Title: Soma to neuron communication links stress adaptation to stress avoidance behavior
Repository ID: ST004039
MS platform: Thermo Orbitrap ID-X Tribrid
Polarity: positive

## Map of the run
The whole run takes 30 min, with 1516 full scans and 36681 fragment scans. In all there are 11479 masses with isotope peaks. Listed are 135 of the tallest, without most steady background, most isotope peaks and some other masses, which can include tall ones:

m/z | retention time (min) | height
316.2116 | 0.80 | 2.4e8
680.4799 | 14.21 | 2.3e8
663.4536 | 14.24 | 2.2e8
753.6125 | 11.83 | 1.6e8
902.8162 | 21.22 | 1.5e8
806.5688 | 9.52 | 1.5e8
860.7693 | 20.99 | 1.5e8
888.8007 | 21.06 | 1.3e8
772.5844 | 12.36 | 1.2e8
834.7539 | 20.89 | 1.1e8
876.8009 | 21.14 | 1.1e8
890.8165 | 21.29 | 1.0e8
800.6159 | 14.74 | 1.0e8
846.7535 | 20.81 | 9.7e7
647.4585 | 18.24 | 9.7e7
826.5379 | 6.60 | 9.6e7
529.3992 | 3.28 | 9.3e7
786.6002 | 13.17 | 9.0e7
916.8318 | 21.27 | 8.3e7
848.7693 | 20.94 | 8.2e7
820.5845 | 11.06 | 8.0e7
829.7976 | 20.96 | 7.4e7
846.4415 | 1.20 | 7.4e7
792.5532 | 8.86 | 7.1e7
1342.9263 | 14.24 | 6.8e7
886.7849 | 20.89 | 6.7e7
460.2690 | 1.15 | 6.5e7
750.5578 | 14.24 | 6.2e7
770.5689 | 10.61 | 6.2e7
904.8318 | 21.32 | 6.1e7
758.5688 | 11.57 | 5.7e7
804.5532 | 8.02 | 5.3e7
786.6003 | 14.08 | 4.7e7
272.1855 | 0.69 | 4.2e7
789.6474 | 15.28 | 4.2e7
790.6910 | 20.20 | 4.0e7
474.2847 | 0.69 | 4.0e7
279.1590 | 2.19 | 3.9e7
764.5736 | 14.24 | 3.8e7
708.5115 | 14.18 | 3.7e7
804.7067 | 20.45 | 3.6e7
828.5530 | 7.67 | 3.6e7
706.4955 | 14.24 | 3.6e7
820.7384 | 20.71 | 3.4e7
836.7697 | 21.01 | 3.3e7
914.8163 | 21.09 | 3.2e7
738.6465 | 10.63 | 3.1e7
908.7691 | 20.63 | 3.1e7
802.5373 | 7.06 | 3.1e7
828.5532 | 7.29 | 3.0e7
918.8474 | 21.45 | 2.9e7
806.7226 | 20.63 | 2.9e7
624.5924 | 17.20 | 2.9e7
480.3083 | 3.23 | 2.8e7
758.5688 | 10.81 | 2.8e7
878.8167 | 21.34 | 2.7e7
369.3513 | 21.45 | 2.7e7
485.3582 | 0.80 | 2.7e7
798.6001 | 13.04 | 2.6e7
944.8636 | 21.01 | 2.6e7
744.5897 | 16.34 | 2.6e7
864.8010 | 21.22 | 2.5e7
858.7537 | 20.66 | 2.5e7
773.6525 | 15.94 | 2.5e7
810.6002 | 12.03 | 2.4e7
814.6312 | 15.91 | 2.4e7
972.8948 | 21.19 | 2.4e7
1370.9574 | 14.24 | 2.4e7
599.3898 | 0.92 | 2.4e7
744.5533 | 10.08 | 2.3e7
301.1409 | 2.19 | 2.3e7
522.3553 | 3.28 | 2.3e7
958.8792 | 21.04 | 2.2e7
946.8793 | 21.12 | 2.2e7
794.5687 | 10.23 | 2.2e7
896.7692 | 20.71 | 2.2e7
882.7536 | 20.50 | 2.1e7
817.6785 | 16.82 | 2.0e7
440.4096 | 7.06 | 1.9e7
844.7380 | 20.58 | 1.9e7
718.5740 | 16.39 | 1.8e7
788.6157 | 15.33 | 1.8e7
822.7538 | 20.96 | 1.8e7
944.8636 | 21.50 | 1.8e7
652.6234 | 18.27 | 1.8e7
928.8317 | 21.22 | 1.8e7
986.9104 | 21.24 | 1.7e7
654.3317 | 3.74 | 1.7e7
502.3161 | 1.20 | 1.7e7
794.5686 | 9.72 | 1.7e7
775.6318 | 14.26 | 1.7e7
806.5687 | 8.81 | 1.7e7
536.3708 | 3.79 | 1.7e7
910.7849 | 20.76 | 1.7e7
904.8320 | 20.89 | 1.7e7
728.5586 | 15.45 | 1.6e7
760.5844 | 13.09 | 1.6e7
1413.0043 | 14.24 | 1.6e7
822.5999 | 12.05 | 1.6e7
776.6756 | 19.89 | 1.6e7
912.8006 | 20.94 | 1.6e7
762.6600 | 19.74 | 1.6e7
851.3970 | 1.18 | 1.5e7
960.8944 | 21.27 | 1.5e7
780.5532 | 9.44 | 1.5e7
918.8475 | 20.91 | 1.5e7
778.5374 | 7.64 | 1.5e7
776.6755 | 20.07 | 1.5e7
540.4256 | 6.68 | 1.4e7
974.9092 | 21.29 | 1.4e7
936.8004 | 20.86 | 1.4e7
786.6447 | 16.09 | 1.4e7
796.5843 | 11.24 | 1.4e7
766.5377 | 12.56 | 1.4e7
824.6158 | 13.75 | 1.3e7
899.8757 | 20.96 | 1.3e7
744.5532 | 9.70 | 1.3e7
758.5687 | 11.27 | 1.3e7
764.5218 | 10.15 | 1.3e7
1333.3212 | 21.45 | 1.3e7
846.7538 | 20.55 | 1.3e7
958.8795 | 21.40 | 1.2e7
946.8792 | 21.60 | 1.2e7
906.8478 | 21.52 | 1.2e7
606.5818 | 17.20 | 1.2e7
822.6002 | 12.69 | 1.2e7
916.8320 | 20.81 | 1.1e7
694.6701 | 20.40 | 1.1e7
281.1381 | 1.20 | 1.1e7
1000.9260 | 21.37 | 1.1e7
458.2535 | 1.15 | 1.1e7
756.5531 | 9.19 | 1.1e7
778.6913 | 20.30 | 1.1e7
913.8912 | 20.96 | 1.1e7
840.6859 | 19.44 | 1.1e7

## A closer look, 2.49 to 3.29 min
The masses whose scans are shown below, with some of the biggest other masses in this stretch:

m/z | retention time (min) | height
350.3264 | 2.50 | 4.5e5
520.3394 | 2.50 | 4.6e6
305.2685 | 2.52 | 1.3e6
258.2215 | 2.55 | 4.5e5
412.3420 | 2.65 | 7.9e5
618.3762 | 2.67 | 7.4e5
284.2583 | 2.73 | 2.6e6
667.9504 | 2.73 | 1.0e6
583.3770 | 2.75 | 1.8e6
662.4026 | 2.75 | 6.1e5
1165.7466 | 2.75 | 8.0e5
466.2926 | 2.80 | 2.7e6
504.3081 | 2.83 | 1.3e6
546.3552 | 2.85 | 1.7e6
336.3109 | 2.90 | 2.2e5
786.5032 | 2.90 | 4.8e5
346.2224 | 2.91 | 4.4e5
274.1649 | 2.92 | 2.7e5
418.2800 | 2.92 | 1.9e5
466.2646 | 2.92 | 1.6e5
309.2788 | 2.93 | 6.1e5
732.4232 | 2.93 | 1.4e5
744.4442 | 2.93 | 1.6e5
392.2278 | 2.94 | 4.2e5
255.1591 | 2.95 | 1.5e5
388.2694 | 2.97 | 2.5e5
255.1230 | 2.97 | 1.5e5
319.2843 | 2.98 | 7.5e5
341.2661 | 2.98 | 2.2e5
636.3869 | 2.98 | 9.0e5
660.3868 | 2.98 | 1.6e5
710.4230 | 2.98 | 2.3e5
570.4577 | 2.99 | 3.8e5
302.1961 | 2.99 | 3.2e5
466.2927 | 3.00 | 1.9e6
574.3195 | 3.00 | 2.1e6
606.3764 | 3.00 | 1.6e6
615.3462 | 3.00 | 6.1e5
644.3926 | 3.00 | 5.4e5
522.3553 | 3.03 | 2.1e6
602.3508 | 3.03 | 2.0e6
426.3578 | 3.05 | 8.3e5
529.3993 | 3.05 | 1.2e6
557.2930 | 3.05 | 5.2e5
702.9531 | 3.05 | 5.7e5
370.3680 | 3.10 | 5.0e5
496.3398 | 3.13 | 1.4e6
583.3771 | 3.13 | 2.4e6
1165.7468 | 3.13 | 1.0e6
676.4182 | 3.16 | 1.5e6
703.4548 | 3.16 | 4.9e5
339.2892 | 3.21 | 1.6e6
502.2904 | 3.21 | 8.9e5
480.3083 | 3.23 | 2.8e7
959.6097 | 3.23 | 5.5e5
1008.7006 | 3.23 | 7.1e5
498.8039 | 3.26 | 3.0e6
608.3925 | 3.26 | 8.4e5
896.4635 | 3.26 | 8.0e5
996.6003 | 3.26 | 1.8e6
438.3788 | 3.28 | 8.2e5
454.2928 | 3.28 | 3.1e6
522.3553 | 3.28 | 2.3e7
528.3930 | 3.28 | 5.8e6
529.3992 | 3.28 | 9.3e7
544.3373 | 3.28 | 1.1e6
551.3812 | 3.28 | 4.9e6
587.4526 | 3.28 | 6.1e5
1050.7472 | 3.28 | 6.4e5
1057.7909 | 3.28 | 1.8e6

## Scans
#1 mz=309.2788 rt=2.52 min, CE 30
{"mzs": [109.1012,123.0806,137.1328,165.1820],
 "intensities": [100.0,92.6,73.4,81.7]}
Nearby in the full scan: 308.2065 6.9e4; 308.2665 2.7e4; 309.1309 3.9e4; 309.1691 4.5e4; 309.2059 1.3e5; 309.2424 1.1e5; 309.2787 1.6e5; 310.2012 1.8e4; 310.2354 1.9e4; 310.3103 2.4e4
Ion formula C20H37O2+; adduct and structure open. Estimated probability 0.96.
Annotated peaks: 137.1328 C10H17+ | 123.0806 C8H11O+ | 109.1012 C8H13+

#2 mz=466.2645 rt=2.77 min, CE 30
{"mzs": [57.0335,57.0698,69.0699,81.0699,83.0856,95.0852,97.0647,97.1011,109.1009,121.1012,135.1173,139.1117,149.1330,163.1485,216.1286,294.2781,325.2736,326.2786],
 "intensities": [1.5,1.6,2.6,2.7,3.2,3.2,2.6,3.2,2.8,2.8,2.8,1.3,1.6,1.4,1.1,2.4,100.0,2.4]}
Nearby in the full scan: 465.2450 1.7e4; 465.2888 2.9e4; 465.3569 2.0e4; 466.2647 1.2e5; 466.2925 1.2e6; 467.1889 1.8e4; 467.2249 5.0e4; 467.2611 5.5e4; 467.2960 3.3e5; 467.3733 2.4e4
Ranked ion formulas (unconfirmed): C21H40NO10+, score 0.84. Top candidate: [M+NH4]+ of C21H36O10. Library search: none. The spectrum may be mixed.

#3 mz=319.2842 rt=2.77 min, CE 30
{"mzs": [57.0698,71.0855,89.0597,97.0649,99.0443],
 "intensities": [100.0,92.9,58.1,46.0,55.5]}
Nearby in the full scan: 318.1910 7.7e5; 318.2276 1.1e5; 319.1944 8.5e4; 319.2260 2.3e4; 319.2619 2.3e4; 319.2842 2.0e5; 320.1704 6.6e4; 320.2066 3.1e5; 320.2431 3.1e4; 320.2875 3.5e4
Ion C18H39O4+, likely [M+H]+ of C18H38O4; structure open. Estimated probability 0.80. Likely class: Organooxygen compounds.
Ranked candidates for C18H38O4 [M+H]+: Triethylene Glycol Monododecyl Ether, CCCCCCCCCCCCOCCOCCOCCO, p=0.28 | other, p=0.72
Annotated peaks: 99.0443 C5H7O2+ | 97.0649 C6H9O+ | 71.0855 C5H11+ | 57.0698 C4H9+

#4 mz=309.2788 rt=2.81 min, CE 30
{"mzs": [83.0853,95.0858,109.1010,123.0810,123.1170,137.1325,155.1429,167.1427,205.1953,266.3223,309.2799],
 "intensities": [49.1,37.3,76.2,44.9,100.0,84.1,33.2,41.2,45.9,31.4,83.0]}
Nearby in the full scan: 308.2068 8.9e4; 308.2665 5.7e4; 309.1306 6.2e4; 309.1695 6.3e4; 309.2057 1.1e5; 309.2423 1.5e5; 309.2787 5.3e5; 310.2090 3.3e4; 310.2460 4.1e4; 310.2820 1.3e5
Ion formula C20H37O2+; adduct and structure open. Estimated probability 1.00.
Annotated peaks: 309.2799 C20H37O2+ precursor | 205.1953 C15H25+ | 167.1427 C11H19O+ | 155.1429 C10H19O+ | 137.1325 C10H17+ | 123.1170 C9H15+ | 123.0810 C8H11O+ | 109.1010 C8H13+ | 95.0858 C7H11+ | 83.0853 C6H11+

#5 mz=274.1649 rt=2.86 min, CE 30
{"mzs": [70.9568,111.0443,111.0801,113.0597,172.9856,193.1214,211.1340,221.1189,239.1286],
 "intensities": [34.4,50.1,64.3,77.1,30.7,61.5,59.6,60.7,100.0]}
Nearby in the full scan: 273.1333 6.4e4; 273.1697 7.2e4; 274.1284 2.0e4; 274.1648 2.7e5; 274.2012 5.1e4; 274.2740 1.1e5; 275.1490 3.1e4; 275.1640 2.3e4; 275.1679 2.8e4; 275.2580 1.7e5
Ion formula C13H24NO5+; adduct and structure open. This scan alone may not settle the call.

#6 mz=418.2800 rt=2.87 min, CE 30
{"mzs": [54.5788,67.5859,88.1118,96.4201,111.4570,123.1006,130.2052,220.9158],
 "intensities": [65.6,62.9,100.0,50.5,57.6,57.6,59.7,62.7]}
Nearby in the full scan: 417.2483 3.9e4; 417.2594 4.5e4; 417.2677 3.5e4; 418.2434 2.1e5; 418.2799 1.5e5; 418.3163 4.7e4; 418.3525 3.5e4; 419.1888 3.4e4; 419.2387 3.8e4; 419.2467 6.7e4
Tentative composition C21H40NO7+. This scan alone may not settle the call. Much of the strong signal is not assigned to this ion. The spectrum may be mixed.

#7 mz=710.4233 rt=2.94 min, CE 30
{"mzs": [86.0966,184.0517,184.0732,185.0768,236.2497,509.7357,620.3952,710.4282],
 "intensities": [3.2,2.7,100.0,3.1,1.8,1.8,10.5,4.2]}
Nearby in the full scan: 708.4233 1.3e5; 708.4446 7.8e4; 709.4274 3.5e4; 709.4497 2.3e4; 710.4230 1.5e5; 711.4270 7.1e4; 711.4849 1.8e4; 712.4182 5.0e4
[M+H]+ of C34H64NO12P; a weak lead is CCCCCOC(=O)CCCCCCC(=O)OCC(COP(=O)([O-])OCC[N+](C)(C)C)OC(=O)CCCCCCC(=O)OCCCCC or something close to it. Estimated probability 0.52. Likely class: Glycerophospholipids.
Ranked candidates for C34H64NO12P [M+H]+: CCCCCOC(=O)CCCCCCC(=O)OCC(COP(=O)([O-])OCC[N+](C)(C)C)OC(=O)CCCCCCC(=O)OCCCCC, p=0.26 | CCCCCCCCOC(=O)CCCCCCCC(=O)OCC(COP(=O)([O-])OCC[N+](C)(C)C)OC(=O)CCCCCCCC(=O)O (in silico), p=0.03 | other, p=0.71
Annotated peaks: 710.4282 C34H65NO12P+ precursor | 184.0732 C5H15NO4P+

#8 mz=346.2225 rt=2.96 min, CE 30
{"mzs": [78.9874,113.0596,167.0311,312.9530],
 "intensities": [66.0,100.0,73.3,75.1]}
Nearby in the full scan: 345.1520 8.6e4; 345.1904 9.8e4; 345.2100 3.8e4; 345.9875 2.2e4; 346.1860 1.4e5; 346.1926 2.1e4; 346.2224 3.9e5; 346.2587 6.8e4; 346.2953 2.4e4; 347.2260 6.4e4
Tentative composition C17H32NO6+. This scan alone may not settle the call. Much of the strong signal is not assigned to this ion.

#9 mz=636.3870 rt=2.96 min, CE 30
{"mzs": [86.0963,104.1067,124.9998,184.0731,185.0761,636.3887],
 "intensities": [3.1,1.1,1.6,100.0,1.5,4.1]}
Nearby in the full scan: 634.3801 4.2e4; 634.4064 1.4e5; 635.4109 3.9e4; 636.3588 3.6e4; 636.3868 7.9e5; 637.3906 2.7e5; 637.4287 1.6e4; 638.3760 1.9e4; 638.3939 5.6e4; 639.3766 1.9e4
Ion formula C31H59NO10P+; adduct and structure open. Estimated probability 0.98. Likely class: Glycerophospholipids.
Annotated peaks: 636.3887 C31H59NO10P+ precursor | 184.0731 C5H15NO4P+

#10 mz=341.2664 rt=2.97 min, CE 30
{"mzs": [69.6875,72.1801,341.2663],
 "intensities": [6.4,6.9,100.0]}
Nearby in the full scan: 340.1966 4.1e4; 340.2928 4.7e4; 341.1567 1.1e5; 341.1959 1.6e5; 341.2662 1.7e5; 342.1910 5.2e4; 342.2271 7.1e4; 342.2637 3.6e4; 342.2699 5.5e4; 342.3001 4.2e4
Elutes with scan 3, and together they fit one molecule, C18H38O4, as [M+H]+ there and [M+Na]+ here. That would make the ion C18H38NaO4+.

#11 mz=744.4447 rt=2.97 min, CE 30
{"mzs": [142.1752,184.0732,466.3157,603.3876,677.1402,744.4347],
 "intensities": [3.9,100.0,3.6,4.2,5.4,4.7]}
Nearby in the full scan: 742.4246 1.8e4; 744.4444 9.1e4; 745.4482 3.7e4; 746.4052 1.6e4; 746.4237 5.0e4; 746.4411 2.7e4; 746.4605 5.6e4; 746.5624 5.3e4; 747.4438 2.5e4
Ranked ion formulas (unconfirmed): C38H67NO11P+, score 0.40; C39H67ClNO10+, score 0.09. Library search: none.

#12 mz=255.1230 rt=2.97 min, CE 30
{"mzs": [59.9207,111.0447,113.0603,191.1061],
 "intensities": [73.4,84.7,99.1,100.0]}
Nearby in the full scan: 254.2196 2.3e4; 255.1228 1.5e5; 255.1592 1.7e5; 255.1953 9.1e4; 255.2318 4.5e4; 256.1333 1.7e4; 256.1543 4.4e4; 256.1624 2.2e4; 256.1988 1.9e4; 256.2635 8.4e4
Ion formula C13H19O5+; adduct and structure open. This scan alone may not settle the call. Estimated probability 0.91. The spectrum may be mixed.
Annotated peaks: 191.1061 C12H15O2+ loss of CH2O2 + H2O | 113.0603 C6H9O2+ | 111.0447 C6H7O2+

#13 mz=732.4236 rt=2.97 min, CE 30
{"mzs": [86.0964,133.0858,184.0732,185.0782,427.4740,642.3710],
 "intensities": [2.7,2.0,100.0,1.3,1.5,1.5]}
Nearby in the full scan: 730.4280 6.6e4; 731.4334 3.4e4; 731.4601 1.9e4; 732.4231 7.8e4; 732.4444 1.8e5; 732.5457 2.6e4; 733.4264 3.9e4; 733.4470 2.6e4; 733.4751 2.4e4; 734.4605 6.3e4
Ranked ion formulas (unconfirmed): C41H63ClNO8+, score 0.10. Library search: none. The spectrum may be mixed.

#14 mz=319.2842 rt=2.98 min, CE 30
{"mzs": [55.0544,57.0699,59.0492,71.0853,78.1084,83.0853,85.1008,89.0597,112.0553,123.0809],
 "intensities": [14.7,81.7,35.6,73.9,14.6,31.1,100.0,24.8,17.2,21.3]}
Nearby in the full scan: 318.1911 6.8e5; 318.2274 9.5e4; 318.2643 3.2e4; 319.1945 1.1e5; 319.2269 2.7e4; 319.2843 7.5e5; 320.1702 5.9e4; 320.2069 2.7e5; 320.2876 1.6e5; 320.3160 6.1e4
Ion C18H39O4+, likely [M+H]+ of C18H38O4; structure open. Estimated probability 0.95. Likely class: Organooxygen compounds.
Annotated peaks: 123.0809 C8H11O+ | 85.1008 C6H13+ | 83.0853 C6H11+ | 71.0853 C5H11+ | 59.0492 C3H7O+ | 57.0699 C4H9+ | 55.0544 C4H7+

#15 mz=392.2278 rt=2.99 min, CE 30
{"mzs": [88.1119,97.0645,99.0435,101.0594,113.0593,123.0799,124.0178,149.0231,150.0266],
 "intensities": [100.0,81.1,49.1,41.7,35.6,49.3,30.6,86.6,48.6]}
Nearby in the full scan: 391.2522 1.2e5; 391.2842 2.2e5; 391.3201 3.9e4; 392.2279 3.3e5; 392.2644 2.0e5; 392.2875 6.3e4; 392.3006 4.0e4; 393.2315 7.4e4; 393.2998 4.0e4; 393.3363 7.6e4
Tentative composition C18H34NO8+. This scan alone may not settle the call. Estimated probability 0.73. The spectrum may be mixed.
Annotated peaks: 149.0231 C8H5O3+ | 123.0799 C8H11O+ | 113.0593 C6H9O2+ | 101.0594 C5H9O2+ | 99.0435 C5H7O2+ | 97.0645 C6H9O+ | 88.1119 C5H14N+

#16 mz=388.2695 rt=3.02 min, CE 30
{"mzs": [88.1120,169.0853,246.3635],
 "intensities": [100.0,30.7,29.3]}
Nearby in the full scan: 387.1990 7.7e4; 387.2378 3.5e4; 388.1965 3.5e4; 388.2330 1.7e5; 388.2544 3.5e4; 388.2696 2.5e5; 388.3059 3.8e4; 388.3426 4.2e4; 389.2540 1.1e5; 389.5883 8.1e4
Tentative composition C20H38NO6+. This scan alone may not settle the call. Estimated probability 0.71. The spectrum may be mixed.
Annotated peaks: 169.0853 C9H13O3+ | 88.1120 C5H14N+

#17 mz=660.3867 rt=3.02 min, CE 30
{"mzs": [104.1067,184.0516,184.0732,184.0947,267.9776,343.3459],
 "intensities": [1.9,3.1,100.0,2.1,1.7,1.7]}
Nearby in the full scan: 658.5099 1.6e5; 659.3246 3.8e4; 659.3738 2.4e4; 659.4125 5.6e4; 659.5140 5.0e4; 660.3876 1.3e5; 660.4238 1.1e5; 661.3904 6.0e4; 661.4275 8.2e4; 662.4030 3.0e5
Tentative composition C33H59NO10P+.
Annotated peaks: 184.0732 C5H15NO4P+

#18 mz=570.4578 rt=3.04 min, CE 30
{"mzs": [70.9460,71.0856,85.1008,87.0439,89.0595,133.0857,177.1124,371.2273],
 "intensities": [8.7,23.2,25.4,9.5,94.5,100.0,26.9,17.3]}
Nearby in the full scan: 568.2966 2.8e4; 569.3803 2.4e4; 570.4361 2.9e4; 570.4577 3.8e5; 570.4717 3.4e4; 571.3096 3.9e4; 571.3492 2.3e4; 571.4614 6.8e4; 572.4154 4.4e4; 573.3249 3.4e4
Ion C29H64NO9+, likely [M+NH4]+ of C29H60O9; structure open. Estimated probability 0.93. Likely class: Organooxygen compounds.
Ranked candidates for C29H60O9 [M+NH4]+: CCCCCCCCCCCC(C)OCCOCCOCCOCCOCCOCCOCCOCCO, p=0.26 | CCCCCCCCCCCCCOCCOCCOCCOCCOCCOCCOCCOCCO, p=0.14 | CCCCCCCCCCC(CC)OCCOCCOCCOCCOCCOCCOCCOCCO (in silico), p=0.04 | CCCCCCC(CCCCCC)OCCOCCOCCOCCOCCOCCOCCOCCO (in silico), p=0.03 | other, p=0.53
Annotated peaks: 371.2273 C16H35O9+ | 177.1124 C8H17O4+ | 133.0857 C6H13O3+ | 89.0595 C4H9O2+ | 87.0439 C4H7O2+ | 85.1008 C6H13+ | 71.0856 C5H11+

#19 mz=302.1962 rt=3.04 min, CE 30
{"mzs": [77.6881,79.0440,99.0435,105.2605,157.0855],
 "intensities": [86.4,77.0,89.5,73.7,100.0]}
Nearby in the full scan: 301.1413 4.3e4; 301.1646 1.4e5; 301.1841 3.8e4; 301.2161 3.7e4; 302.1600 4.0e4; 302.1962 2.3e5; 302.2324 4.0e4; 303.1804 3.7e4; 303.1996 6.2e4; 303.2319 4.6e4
Ion formula C15H28NO5+; adduct and structure open. Much of the strong signal is not assigned to this ion.

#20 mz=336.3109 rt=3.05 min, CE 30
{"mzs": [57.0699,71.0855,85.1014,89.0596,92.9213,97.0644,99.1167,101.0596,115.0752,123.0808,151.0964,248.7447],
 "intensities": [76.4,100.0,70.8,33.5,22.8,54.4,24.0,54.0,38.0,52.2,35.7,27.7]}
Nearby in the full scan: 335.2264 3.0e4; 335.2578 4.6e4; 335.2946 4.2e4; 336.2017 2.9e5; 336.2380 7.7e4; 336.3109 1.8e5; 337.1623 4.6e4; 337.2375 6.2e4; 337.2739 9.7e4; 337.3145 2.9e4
This mass peaks at the same time as that of scan 3, and the two masses fit one molecule, C18H38O4, as [M+H]+ there and [M+NH4]+ here. [M+NH4]+ of C18H38O4; a weak lead is Triethylene Glycol Monododecyl Ether, CCCCCCCCCCCCOCCOCCOCCO or something close to it. Estimated probability 0.51. Likely class: Organooxygen compounds. The spectrum may be mixed.
Annotated peaks: 151.0964 C6H15O4+ | 123.0808 C8H11O+ | 115.0752 C6H11O2+ | 101.0596 C5H9O2+ | 99.1167 C7H15+ | 97.0644 C6H9O+ | 85.1014 C6H13+ | 71.0855 C5H11+ | 57.0699 C4H9+

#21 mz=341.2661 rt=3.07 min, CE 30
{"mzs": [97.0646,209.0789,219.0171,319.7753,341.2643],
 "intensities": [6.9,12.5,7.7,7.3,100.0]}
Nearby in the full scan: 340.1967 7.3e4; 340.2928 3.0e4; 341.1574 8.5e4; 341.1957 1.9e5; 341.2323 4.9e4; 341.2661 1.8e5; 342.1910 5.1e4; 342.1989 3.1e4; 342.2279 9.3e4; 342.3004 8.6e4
Comes out with scan 20, and the two masses fit one molecule, C18H38O4, as [M+NH4]+ there and [M+Na]+ here. The ion is then C18H38NaO4+.

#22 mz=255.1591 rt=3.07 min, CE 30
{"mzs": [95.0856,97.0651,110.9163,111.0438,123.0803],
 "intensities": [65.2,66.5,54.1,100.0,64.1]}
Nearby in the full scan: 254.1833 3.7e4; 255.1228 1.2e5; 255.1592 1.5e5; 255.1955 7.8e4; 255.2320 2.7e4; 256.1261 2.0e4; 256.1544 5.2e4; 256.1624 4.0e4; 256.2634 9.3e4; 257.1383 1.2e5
Ion formula C14H23O4+; adduct and structure open. Estimated probability 0.95.
Annotated peaks: 123.0803 C8H11O+ | 111.0438 C6H7O2+ | 97.0651 C6H9O+ | 95.0856 C7H11+

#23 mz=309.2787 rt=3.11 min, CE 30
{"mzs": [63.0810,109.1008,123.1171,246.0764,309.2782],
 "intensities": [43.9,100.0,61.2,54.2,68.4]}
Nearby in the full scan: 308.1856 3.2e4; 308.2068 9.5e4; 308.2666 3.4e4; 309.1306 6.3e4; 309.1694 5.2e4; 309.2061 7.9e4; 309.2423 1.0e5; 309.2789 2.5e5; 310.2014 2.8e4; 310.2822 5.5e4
Ion formula C20H37O2+; adduct and structure open. Estimated probability 0.97.
Ranked candidates for C20H36O2 [M+H]+: CCCC(CO)OC1CC(C)(C)C2CCC3(C)CCCC12C3, p=0.09 | CC(C)=CCCC(C)=CCC(CO)C(C)(O)CCC=C(C)C, p=0.04 | other, p=0.87
Annotated peaks: 309.2782 C20H37O2+ precursor | 123.1171 C9H15+ | 109.1008 C8H13+

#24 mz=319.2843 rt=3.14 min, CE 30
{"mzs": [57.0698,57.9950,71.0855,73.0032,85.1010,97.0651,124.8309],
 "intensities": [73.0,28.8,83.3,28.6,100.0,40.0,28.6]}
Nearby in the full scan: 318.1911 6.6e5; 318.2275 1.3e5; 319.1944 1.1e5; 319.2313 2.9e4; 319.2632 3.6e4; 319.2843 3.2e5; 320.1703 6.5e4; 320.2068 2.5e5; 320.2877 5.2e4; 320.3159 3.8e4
Appears at about the same time as scan 20, and together they fit one molecule, C18H38O4, as [M+NH4]+ there and [M+H]+ here. The ion is then C18H39O4+.
Annotated peaks: 97.0651 C6H9O+ | 85.1010 C6H13+ | 71.0855 C5H11+ | 57.0698 C4H9+

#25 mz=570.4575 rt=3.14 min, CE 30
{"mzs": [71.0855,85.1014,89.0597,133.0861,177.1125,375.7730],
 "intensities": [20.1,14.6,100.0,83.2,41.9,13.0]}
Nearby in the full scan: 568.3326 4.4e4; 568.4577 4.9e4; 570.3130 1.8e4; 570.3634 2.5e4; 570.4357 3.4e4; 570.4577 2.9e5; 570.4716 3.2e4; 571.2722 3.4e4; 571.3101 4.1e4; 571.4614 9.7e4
Ion C29H64NO9+, likely [M+NH4]+ of C29H60O9; structure open. Estimated probability 0.92. Likely class: Organooxygen compounds.
Ranked candidates for C29H60O9 [M+NH4]+: CCCCCCCCCCCC(C)OCCOCCOCCOCCOCCOCCOCCOCCO, p=0.26 | CCCCCCCCCCCCCOCCOCCOCCOCCOCCOCCOCCOCCO, p=0.14 | CCCCCCCCCCC(CC)OCCOCCOCCOCCOCCOCCOCCOCCO (in silico), p=0.04 | CCCCCCC(CCCCCC)OCCOCCOCCOCCOCCOCCOCCOCCO (in silico), p=0.03 | other, p=0.53
Annotated peaks: 177.1125 C8H17O4+ | 133.0861 C6H13O3+ | 89.0597 C4H9O2+ | 85.1014 C6H13+ | 71.0855 C5H11+

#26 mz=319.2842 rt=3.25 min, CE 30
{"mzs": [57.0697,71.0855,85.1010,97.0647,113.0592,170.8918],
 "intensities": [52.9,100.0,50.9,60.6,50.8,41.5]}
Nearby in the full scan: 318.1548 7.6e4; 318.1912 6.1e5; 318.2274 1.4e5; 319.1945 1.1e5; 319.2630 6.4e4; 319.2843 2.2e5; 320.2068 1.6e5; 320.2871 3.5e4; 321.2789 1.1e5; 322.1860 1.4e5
This mass peaks at the same time as that of scan 20, and together they fit one molecule, C18H38O4, as [M+NH4]+ there and [M+H]+ here. That would make the ion C18H39O4+.
Annotated peaks: 113.0592 C6H9O2+ | 97.0647 C6H9O+ | 85.1010 C6H13+ | 71.0855 C5H11+ | 57.0697 C4H9+

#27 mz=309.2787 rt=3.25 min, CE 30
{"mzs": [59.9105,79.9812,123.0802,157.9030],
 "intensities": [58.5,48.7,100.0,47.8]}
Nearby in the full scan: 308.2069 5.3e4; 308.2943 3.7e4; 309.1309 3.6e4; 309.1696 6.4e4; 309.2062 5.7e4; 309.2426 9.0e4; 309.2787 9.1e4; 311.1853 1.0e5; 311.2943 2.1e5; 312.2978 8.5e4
Tentative composition C20H37O2+. Much of the strong signal is not assigned to this ion. The spectrum may be mixed.

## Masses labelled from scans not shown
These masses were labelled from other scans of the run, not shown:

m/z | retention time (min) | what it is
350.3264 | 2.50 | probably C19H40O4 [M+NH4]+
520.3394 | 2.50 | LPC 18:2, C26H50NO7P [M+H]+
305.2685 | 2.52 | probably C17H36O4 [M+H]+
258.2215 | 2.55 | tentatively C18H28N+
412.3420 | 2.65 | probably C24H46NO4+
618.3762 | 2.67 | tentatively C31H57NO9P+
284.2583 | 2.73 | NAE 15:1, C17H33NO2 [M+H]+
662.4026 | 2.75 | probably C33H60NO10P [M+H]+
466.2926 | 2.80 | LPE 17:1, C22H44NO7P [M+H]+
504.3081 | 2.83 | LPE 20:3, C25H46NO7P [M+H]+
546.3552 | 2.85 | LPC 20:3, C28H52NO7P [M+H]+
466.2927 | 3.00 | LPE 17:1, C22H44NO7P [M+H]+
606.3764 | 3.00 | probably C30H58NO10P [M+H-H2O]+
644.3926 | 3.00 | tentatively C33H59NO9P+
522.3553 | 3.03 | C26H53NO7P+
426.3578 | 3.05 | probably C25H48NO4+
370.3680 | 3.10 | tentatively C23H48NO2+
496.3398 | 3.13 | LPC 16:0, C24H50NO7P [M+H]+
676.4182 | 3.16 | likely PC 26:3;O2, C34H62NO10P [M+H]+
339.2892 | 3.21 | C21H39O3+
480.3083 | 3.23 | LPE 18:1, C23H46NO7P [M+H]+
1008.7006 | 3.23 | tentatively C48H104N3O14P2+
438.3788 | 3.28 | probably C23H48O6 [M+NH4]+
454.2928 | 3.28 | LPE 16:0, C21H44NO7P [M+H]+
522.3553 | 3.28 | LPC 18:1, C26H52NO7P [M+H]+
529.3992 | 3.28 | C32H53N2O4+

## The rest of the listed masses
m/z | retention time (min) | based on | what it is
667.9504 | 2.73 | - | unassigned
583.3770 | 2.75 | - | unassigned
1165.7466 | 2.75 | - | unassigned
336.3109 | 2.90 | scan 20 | tentatively Triethylene Glycol Monododecyl Ether or an isomer, C18H38O4 [M+NH4]+ (the spectrum may be mixed), usually a lab contaminant
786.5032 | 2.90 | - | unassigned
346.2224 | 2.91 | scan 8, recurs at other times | tentatively C17H32NO6+ (the spectrum may be mixed) (perhaps background, or a peak's tail)
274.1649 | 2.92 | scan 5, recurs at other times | probably C13H24NO5+ (perhaps background, or a peak's tail)
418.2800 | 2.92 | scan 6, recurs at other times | tentatively C21H40NO7+ (the spectrum may be mixed) (perhaps background, or a peak's tail)
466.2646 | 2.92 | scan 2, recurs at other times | unassigned (perhaps background, or a peak's tail)
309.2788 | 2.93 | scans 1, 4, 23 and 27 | C20H37O2+
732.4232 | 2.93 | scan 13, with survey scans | probably an isotope peak of 730.4283
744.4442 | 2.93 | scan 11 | unassigned
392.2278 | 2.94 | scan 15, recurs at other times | tentatively C18H34NO8+ (the spectrum may be mixed) (perhaps background, or a peak's tail)
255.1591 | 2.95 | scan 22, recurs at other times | C14H23O4+ (perhaps background, or a peak's tail)
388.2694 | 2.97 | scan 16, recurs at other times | tentatively C20H38NO6+ (the spectrum may be mixed) (perhaps background, or a peak's tail)
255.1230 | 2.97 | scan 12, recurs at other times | probably C13H19O5+ (the spectrum may be mixed) (perhaps background, or a peak's tail)
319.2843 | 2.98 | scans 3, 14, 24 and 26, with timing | probably [M+H]+ of the molecule that gives 336.3109 (tentatively Triethylene Glycol Monododecyl Ether or an isomer), usually a lab contaminant
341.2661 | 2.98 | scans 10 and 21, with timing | probably [M+Na]+ of the molecule that gives 336.3109 (tentatively Triethylene Glycol Monododecyl Ether or an isomer), usually a lab contaminant
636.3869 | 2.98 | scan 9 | C31H59NO10P+
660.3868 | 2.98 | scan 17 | tentatively C33H59NO10P+
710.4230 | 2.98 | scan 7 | tentatively CCCCCOC(=O)CCCCCCC(=O)OCC(COP(=O)([O-])OCC[N+](C)(C)C)OC(=O)CCCCCCC(=O)OCCCCC or an isomer, C34H64NO12P [M+H]+
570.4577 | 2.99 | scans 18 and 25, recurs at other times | probably C29H60O9 [M+NH4]+ (perhaps background, or a peak's tail)
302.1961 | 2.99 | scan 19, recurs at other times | probably C15H28NO5+ (the spectrum may be mixed) (perhaps background, or a peak's tail)
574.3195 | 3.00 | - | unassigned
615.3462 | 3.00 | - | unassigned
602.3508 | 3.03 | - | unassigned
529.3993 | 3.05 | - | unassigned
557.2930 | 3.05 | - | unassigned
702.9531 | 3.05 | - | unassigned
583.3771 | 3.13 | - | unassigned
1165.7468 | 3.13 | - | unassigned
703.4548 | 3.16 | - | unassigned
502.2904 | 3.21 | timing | probably [M+Na]+ of the molecule that gives 480.3083 (LPE 18:1)
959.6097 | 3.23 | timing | probably [2M+H]+ of the molecule that gives 480.3083 (LPE 18:1)
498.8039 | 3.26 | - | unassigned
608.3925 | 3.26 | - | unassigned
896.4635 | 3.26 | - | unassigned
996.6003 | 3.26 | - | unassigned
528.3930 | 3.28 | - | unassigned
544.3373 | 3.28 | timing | probably [M+Na]+ of the molecule that gives 522.3553 (LPC 18:1)
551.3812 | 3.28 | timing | probably [M+Na]+ of the molecule that gives 529.3992 (C32H52N2O4)
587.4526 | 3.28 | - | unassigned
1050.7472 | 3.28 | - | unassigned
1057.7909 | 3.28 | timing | probably [2M+H]+ of the molecule that gives 529.3992 (C32H52N2O4)

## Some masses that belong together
- At 2.90 min, 3 masses probably come from one molecule, tentatively Triethylene Glycol Monododecyl Ether or an isomer (C18H38O4), usually a lab contaminant: 336.3109 [M+NH4]+, 319.2843 [M+H]+ and 341.2661 [M+Na]+.
- At 3.23 min, 3 masses probably come from one molecule, LPE 18:1 (C23H46NO7P): 480.3083 [M+H]+, 502.2904 [M+Na]+ and 959.6097 [2M+H]+.
- At 3.28 min, 2 masses probably come from one molecule, LPC 18:1 (C26H52NO7P): 522.3553 [M+H]+ and 544.3373 [M+Na]+.
- At 3.28 min, 3 masses probably come from one molecule, C32H52N2O4: 529.3992 [M+H]+, 551.3812 [M+Na]+ and 1057.7909 [2M+H]+.